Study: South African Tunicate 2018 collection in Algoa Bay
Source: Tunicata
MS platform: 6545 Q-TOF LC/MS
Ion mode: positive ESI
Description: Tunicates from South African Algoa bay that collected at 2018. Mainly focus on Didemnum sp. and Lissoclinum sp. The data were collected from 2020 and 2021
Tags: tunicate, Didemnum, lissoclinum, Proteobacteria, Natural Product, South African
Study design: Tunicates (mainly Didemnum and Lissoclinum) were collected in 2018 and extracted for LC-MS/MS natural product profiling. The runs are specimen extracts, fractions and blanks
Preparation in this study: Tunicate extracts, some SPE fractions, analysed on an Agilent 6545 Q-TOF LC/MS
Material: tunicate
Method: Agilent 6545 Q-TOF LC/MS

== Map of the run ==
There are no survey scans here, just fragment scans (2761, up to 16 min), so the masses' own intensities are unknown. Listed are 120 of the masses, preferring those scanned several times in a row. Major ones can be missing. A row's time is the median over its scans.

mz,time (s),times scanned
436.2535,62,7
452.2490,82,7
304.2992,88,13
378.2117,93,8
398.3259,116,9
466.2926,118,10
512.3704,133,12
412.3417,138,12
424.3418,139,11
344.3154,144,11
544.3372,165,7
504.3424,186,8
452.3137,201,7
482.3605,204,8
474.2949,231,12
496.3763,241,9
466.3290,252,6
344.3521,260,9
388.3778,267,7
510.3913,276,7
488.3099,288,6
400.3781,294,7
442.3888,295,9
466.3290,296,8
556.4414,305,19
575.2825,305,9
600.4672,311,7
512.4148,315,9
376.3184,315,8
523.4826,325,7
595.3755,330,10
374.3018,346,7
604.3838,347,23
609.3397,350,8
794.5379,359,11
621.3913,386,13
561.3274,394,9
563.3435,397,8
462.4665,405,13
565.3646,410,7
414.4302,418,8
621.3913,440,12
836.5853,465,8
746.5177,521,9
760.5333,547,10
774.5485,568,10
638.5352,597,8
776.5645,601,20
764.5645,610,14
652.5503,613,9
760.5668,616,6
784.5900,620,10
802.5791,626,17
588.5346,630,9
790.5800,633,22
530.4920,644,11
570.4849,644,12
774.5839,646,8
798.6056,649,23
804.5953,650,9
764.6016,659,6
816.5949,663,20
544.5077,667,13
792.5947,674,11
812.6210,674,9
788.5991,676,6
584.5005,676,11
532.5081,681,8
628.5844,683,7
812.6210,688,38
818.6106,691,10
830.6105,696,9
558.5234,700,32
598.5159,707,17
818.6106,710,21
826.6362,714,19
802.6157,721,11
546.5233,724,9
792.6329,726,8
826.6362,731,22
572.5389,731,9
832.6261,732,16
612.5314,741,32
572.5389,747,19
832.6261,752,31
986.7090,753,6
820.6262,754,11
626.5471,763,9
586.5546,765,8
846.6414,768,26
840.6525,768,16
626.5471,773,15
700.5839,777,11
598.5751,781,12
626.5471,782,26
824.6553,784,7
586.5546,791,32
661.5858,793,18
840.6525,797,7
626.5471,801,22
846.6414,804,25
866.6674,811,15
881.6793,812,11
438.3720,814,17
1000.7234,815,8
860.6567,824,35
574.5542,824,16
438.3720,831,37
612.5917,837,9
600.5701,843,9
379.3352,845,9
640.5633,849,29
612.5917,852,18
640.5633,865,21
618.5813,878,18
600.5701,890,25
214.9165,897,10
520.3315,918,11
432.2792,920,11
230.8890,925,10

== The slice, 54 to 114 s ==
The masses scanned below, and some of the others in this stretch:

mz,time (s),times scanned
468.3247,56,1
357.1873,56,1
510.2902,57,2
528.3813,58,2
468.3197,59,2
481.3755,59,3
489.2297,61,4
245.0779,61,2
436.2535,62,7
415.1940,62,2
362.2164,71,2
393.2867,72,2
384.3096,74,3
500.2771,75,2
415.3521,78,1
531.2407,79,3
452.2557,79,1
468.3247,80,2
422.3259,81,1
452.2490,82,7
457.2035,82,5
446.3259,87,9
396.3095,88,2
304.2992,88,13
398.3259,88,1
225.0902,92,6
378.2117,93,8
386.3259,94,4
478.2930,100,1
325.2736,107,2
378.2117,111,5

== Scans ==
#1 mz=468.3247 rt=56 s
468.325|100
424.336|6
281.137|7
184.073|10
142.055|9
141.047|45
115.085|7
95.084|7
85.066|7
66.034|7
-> By mass alone: 66.034 C4H4N+. No confident formula. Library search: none.

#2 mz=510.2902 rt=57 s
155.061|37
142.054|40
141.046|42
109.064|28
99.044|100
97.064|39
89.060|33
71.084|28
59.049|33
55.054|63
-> By mass alone: 99.044 C5H7O2+, 89.060 C4H9O2+, 59.049 C3H7O+, 55.054 C4H7+. Commonly read as 89.060 (polyethylene glycol unit), though other structures fit. No confident formula. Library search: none.

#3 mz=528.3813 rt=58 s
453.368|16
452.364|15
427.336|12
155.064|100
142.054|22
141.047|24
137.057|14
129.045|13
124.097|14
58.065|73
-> By mass alone: 58.065 C3H8N+. No confident formula. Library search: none.

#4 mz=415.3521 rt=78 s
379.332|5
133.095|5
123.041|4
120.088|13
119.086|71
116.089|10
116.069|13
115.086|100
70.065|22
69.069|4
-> Likely formula C23H46N2O4 ([M+H]+, ion C23H47N2O4+). Confidence 0.94.
Peaks: 69.069 = C5H9+ | 70.065 = C4H8N+ | 115.086 = C5H11N2O+ | 116.069 = C5H10NO2+ | 119.086 = C9H11+ | 379.332 = C23H43N2O2+ loss of 2 H2O
Ranked candidates for C23H46N2O4 [M+H]+: 3-hydroxyoctadecanoyl ornithine, CCCCCCCCCCCCCCCC(O)CC(=O)NC(CCCN)C(=O)O 0.19 | other 0.81

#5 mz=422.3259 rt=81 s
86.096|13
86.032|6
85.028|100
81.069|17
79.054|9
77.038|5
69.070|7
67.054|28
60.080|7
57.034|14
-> The ion is C25H44NO4+. Confidence 1.00. Likely class: Fatty Acyls.
Peaks: 57.034 = C3H5O+ | 60.080 = C3H10N+ | 67.054 = C5H7+ | 69.070 = C5H9+ | 77.038 = C6H5+ | 79.054 = C6H7+ | 81.069 = C6H9+ | 85.028 = C4H5O2+ | 86.096 = C5H12N+

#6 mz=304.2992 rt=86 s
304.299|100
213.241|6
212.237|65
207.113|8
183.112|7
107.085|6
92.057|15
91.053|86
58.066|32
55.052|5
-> The ion is C21H38N+. This scan alone may not settle the call. Confidence 0.98.
Peaks: 58.066 = C3H8N+ | 91.053 = C7H7+ | 107.085 = C8H11+ loss of C13H27N | 212.237 = C14H30N+ loss of C7H8 | 304.299 = precursor

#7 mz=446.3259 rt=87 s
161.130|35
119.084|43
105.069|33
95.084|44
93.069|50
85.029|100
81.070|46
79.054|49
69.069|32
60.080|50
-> The ion is C27H44NO4+. Confidence 0.98.
Peaks: 60.080 = C3H10N+ | 69.069 = C5H9+ | 79.054 = C6H7+ | 81.070 = C6H9+ | 85.029 = C4H5O2+ | 93.069 = C7H9+ | 95.084 = C7H11+ | 105.069 = C8H9+ | 119.084 = C9H11+

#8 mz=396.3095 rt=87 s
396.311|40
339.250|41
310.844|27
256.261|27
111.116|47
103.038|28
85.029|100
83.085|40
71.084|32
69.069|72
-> Best ion formula, uncertain: C23H42NO4+. Confidence 0.84.
Peaks: 69.069 = C5H9+ | 83.085 = C6H11+ | 85.029 = C4H5O2+ | 103.038 = C4H7O3+ | 111.116 = C8H15+ | 256.261 = C16H34NO+ loss of C7H8O3 | 339.250 = C20H35O4+ loss of C3H7N | 396.311 = precursor

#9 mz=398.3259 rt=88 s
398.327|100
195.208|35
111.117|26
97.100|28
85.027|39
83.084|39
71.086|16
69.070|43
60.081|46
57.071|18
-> The ion is C23H44NO4+. Confidence 0.96.
Peaks: 60.081 = C3H10N+ | 69.070 = C5H9+ | 71.086 = C5H11+ | 83.084 = C6H11+ | 85.027 = C4H5O2+ | 97.100 = C7H13+ | 111.117 = C8H15+ | 398.327 = precursor

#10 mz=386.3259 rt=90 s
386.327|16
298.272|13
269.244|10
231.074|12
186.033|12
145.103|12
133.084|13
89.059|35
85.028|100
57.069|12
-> Best ion formula, uncertain: C22H44NO4+. Confidence 0.83.
Peaks: 57.069 = C4H9+ | 85.028 = C4H5O2+ | 298.272 = C18H36NO2+ loss of C4H8O2 | 386.327 = precursor

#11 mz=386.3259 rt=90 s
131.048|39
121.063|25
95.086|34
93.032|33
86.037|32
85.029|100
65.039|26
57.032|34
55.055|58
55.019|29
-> Best ion formula, uncertain: C22H44NO4+.

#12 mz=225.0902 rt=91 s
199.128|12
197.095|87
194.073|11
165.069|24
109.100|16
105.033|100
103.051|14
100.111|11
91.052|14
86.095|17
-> Precursor loses CO to 197.095, C2H4O2 to 165.069. By mass alone: 100.111 C6H14N+. No confident formula. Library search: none.

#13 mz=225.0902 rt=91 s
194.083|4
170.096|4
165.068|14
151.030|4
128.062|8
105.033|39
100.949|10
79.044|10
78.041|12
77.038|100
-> Likely formula C15H12O2 ([M+H]+, ion C15H13O2+). Confidence 0.95.
Peaks: 77.038 = C6H5+ loss of C9H8O2 | 105.033 = C7H5O+ loss of C8H8O
Ranked candidates for C15H12O2 [M+H]+: Dibenzoylmethane, O=C(CC(=O)c1ccccc1)c1ccccc1 0.43 | 2-Hydroxychalcone, O=C(C=Cc1ccccc1O)c1ccccc1 0.04 | other 0.53

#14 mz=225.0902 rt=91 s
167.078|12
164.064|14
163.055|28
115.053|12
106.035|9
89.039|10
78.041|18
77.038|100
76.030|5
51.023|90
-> Best ion formula, uncertain: C15H13O2+. Confidence 0.79.
Peaks: 51.023 = C4H3+ loss of C11H10O2 | 77.038 = C6H5+ loss of C9H8O2 | 115.053 = C9H7+ loss of C6H6O2
Ranked candidates for C15H12O2 [M+H]+: Flavanone, O=C1CC(c2ccccc2)Oc2ccccc21 0.16 | Isoflavanone, O=C1c2ccccc2OCC1c1ccccc1 0.06 | other 0.78

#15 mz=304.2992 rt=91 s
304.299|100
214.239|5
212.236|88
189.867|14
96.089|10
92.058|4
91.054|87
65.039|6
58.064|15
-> [M]+ of C21H38N: Benzododecinium, CCCCCCCCCCCC[N+](C)(C)Cc1ccccc1, or an isomer much like it. Confidence 0.94.
Peaks: 58.064 = C3H8N+ | 65.039 = C5H5+ | 91.054 = C7H7+ | 212.236 = C14H30N+ loss of C7H8 | 304.299 = precursor

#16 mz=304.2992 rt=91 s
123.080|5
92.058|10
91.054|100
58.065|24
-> [M]+ of C21H38N; probably Benzododecinium, CCCCCCCCCCCC[N+](C)(C)Cc1ccccc1 or a near isomer. Confidence 0.87.
Peaks: 58.065 = C3H8N+ | 91.054 = C7H7+

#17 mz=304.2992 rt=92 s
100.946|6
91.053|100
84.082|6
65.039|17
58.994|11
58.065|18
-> [M]+ of C21H38N; probably Benzododecinium, CCCCCCCCCCCC[N+](C)(C)Cc1ccccc1 or a near isomer. Confidence 0.88. Likely class: Benzene and substituted derivatives.
Peaks: 58.065 = C3H8N+ | 65.039 = C5H5+ | 91.053 = C7H7+

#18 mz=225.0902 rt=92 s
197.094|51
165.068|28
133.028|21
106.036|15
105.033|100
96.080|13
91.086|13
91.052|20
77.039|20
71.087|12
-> Likely formula C15H12O2 ([M+H]+, ion C15H13O2+). This scan alone may not settle the call. Confidence 0.79.
Peaks: 77.039 = C6H5+ loss of C9H8O2 | 105.033 = C7H5O+ loss of C8H8O | 133.028 = C8H5O2+ loss of C7H8 | 165.068 = C13H9+ loss of C2H4O2
Ranked candidates for C15H12O2 [M+H]+: Dibenzoylmethane, O=C(CC(=O)c1ccccc1)c1ccccc1 0.23 | phenyl-(3-phenyloxiran-2-yl)methanone, O=C(c1ccccc1)C1OC1c1ccccc1 0.06 | 2-Hydroxychalcone, O=C(C=Cc1ccccc1O)c1ccccc1 0.03 | other 0.68

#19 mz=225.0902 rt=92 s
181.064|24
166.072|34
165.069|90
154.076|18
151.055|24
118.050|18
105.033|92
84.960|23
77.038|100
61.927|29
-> Likely formula C15H12O2 ([M+H]+, ion C15H13O2+). Confidence 0.79.
Peaks: 77.038 = C6H5+ loss of C9H8O2 | 105.033 = C7H5O+ loss of C8H8O | 165.069 = C13H9+ loss of C2H4O2 | 181.064 = C13H9O+ loss of C2H4O
Ranked candidates for C15H12O2 [M+H]+: Dibenzoylmethane, O=C(CC(=O)c1ccccc1)c1ccccc1 0.43 | other 0.57

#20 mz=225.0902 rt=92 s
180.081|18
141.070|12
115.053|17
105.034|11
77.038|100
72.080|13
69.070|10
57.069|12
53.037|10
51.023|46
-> Best ion formula, uncertain: C15H13O2+. Confidence 0.79.
Peaks: 51.023 = C4H3+ loss of C11H10O2 | 77.038 = C6H5+ loss of C9H8O2 | 105.034 = C7H5O+ loss of C8H8O | 115.053 = C9H7+ loss of C6H6O2 | 141.070 = C11H9+ loss of C4H4O2
Ranked candidates for C15H12O2 [M+H]+: Dibenzoylmethane, O=C(CC(=O)c1ccccc1)c1ccccc1 0.16 | Isoflavanone, O=C1c2ccccc2OCC1c1ccccc1 0.03 | other 0.81

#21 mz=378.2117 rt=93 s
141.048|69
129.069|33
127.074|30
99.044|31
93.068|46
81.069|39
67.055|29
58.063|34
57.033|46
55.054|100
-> Best ion formula, uncertain: C17H32NO8+. This scan alone may not settle the call. Confidence 0.70.
Peaks: 55.054 = C4H7+ | 57.033 = C3H5O+ | 67.055 = C5H7+ | 81.069 = C6H9+ | 99.044 = C5H7O2+ | 127.074 = C7H11O2+ | 129.069 = C10H9+

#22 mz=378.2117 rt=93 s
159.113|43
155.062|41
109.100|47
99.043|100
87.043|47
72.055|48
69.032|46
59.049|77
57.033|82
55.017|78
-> Best ion formula, uncertain: C17H32NO8+.

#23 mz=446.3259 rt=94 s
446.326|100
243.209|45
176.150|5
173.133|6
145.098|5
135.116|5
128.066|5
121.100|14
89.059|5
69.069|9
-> The ion is C27H44NO4+. Confidence 0.97.
Peaks: 121.100 = C9H13+ | 135.116 = C10H15+ | 243.209 = C18H27+ | 446.326 = precursor

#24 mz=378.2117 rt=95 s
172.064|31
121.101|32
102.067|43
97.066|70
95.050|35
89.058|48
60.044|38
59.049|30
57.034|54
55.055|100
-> Best ion formula, uncertain: C17H32NO8+. This scan alone may not settle the call. Confidence 0.82.
Peaks: 55.055 = C4H7+ | 57.034 = C3H5O+ | 59.049 = C3H7O+ | 121.101 = C9H13+

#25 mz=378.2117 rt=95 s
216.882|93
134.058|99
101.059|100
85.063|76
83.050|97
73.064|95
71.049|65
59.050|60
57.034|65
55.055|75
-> Best ion formula, uncertain: C17H32NO8+. Confidence 0.83.
Peaks: 57.034 = C3H5O+ | 71.049 = C4H7O+ | 73.064 = C4H9O+ | 83.050 = C5H7O+ | 101.059 = C5H9O2+

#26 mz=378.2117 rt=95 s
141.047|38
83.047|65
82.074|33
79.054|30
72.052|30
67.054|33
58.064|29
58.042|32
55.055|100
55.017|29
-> Best ion formula, uncertain: C17H32NO8+. Some main peaks are unassigned, so the spectrum may be mixed.

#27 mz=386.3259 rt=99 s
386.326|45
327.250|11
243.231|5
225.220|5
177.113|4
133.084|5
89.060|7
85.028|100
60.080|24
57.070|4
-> acylcarnitine; CAR 15:0; C22H43NO4; [M+H]+. Branching and the place of the chain on the backbone are not determined.
Peaks: 57.070 = C4H9+ | 60.080 = C3H10N+ | 85.028 = C4H5O2+ | 225.220 = C15H29O+ loss of C7H15NO3 | 243.231 = C15H31O2+ loss of C7H13NO2 | 386.326 = precursor

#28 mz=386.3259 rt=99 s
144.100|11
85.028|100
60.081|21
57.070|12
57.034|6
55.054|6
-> The ion is C22H44NO4+. Confidence 1.00. Likely class: Fatty Acyls.
Peaks: 55.054 = C4H7+ | 57.034 = C3H5O+ | 57.070 = C4H9+ | 60.081 = C3H10N+ | 85.028 = C4H5O2+

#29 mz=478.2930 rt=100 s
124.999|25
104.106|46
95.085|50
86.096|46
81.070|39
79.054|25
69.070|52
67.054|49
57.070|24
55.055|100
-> Candidate ion formulas, none certain: C23H45NO7P+ 0.60. If right, neutral C23H44NO7P, [M+H]+. If C23H45NO7P+: fragments: 124.999 C2H6O4P+, 104.106 C5H14NO+, 95.085 C7H11+, 86.096 C5H12N+, 81.070 C6H9+, 79.054 C6H7+, 69.070 C5H9+, 67.054 C5H7+, 57.070 C4H9+, 55.055 C4H7+. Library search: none.

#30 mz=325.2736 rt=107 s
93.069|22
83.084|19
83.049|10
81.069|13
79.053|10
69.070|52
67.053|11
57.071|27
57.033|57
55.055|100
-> The ion is C20H37O3+. Possibly formed in the source. Confidence 0.99.
Peaks: 55.055 = C4H7+ | 57.033 = C3H5O+ | 67.053 = C5H7+ | 69.070 = C5H9+ | 81.069 = C6H9+ | 83.049 = C5H7O+ | 93.069 = C7H9+

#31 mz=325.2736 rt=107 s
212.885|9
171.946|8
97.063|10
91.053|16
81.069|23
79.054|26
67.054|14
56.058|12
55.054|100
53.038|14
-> The ion is C20H37O3+. Possibly formed in the source. Confidence 0.91.
Peaks: 53.038 = C4H5+ | 55.054 = C4H7+ | 67.054 = C5H7+ | 79.054 = C6H7+ | 81.069 = C6H9+ | 91.053 = C7H7+

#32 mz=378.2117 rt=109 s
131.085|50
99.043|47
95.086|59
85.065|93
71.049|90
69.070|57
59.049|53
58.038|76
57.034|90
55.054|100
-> Best ion formula, uncertain: C17H32NO8+. Confidence 0.60.
Peaks: 55.054 = C4H7+ | 57.034 = C3H5O+ | 59.049 = C3H7O+ | 69.070 = C5H9+ | 71.049 = C4H7O+ | 85.065 = C5H9O+ | 99.043 = C5H7O2+ | 131.085 = C10H11+

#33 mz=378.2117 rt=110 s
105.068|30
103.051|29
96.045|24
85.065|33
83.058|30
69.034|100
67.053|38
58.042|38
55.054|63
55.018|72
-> Best ion formula, uncertain: C17H32NO8+. This scan alone may not settle the call. Confidence 0.73.
Peaks: 55.018 = C3H3O+ | 55.054 = C4H7+ | 67.053 = C5H7+ | 69.034 = C4H5O+ | 85.065 = C5H9O+

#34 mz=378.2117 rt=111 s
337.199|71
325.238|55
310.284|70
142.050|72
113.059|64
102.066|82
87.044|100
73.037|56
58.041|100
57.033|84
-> Best ion formula, uncertain: C17H32NO8+. This scan alone may not settle the call.

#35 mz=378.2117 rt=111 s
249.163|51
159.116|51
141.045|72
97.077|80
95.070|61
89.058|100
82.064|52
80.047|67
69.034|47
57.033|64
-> Best ion formula, uncertain: C17H32NO8+. This scan alone may not settle the call. Some main peaks are unassigned, so the spectrum may be mixed.

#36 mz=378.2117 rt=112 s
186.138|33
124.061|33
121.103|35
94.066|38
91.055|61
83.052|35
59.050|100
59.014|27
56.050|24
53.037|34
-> Best ion formula, uncertain: C17H32NO8+. This scan alone may not settle the call.

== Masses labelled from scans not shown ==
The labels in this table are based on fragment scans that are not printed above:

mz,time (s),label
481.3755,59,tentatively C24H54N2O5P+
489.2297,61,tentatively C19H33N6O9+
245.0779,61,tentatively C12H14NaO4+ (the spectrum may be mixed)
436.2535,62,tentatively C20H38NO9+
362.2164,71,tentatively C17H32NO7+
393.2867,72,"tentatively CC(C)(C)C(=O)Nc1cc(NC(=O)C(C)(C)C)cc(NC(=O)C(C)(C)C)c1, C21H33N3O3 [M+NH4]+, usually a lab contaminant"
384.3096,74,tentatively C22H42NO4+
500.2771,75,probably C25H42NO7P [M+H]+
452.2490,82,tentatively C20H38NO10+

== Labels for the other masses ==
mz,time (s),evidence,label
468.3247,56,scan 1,unassigned
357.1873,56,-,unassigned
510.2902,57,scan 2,unassigned
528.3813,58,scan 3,unassigned
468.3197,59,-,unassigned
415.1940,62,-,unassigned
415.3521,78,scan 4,probably C23H46N2O4 [M+H]+
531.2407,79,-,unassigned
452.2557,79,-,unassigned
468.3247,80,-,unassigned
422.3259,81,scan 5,C25H44NO4+
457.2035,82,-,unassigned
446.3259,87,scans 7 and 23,C27H44NO4+
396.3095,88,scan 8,tentatively C23H42NO4+
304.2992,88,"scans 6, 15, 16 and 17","Benzododecinium or an isomer, C21H38N [M]+, usually a lab contaminant"
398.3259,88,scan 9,C23H44NO4+
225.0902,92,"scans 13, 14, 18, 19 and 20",probably C15H12O2 [M+H]+
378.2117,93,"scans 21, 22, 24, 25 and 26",tentatively C17H32NO8+
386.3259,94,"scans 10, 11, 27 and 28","CAR 15:0, C22H43NO4 [M+H]+"
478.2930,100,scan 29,unassigned
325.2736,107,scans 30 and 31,C20H37O3+
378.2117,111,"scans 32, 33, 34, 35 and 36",tentatively C17H32NO8+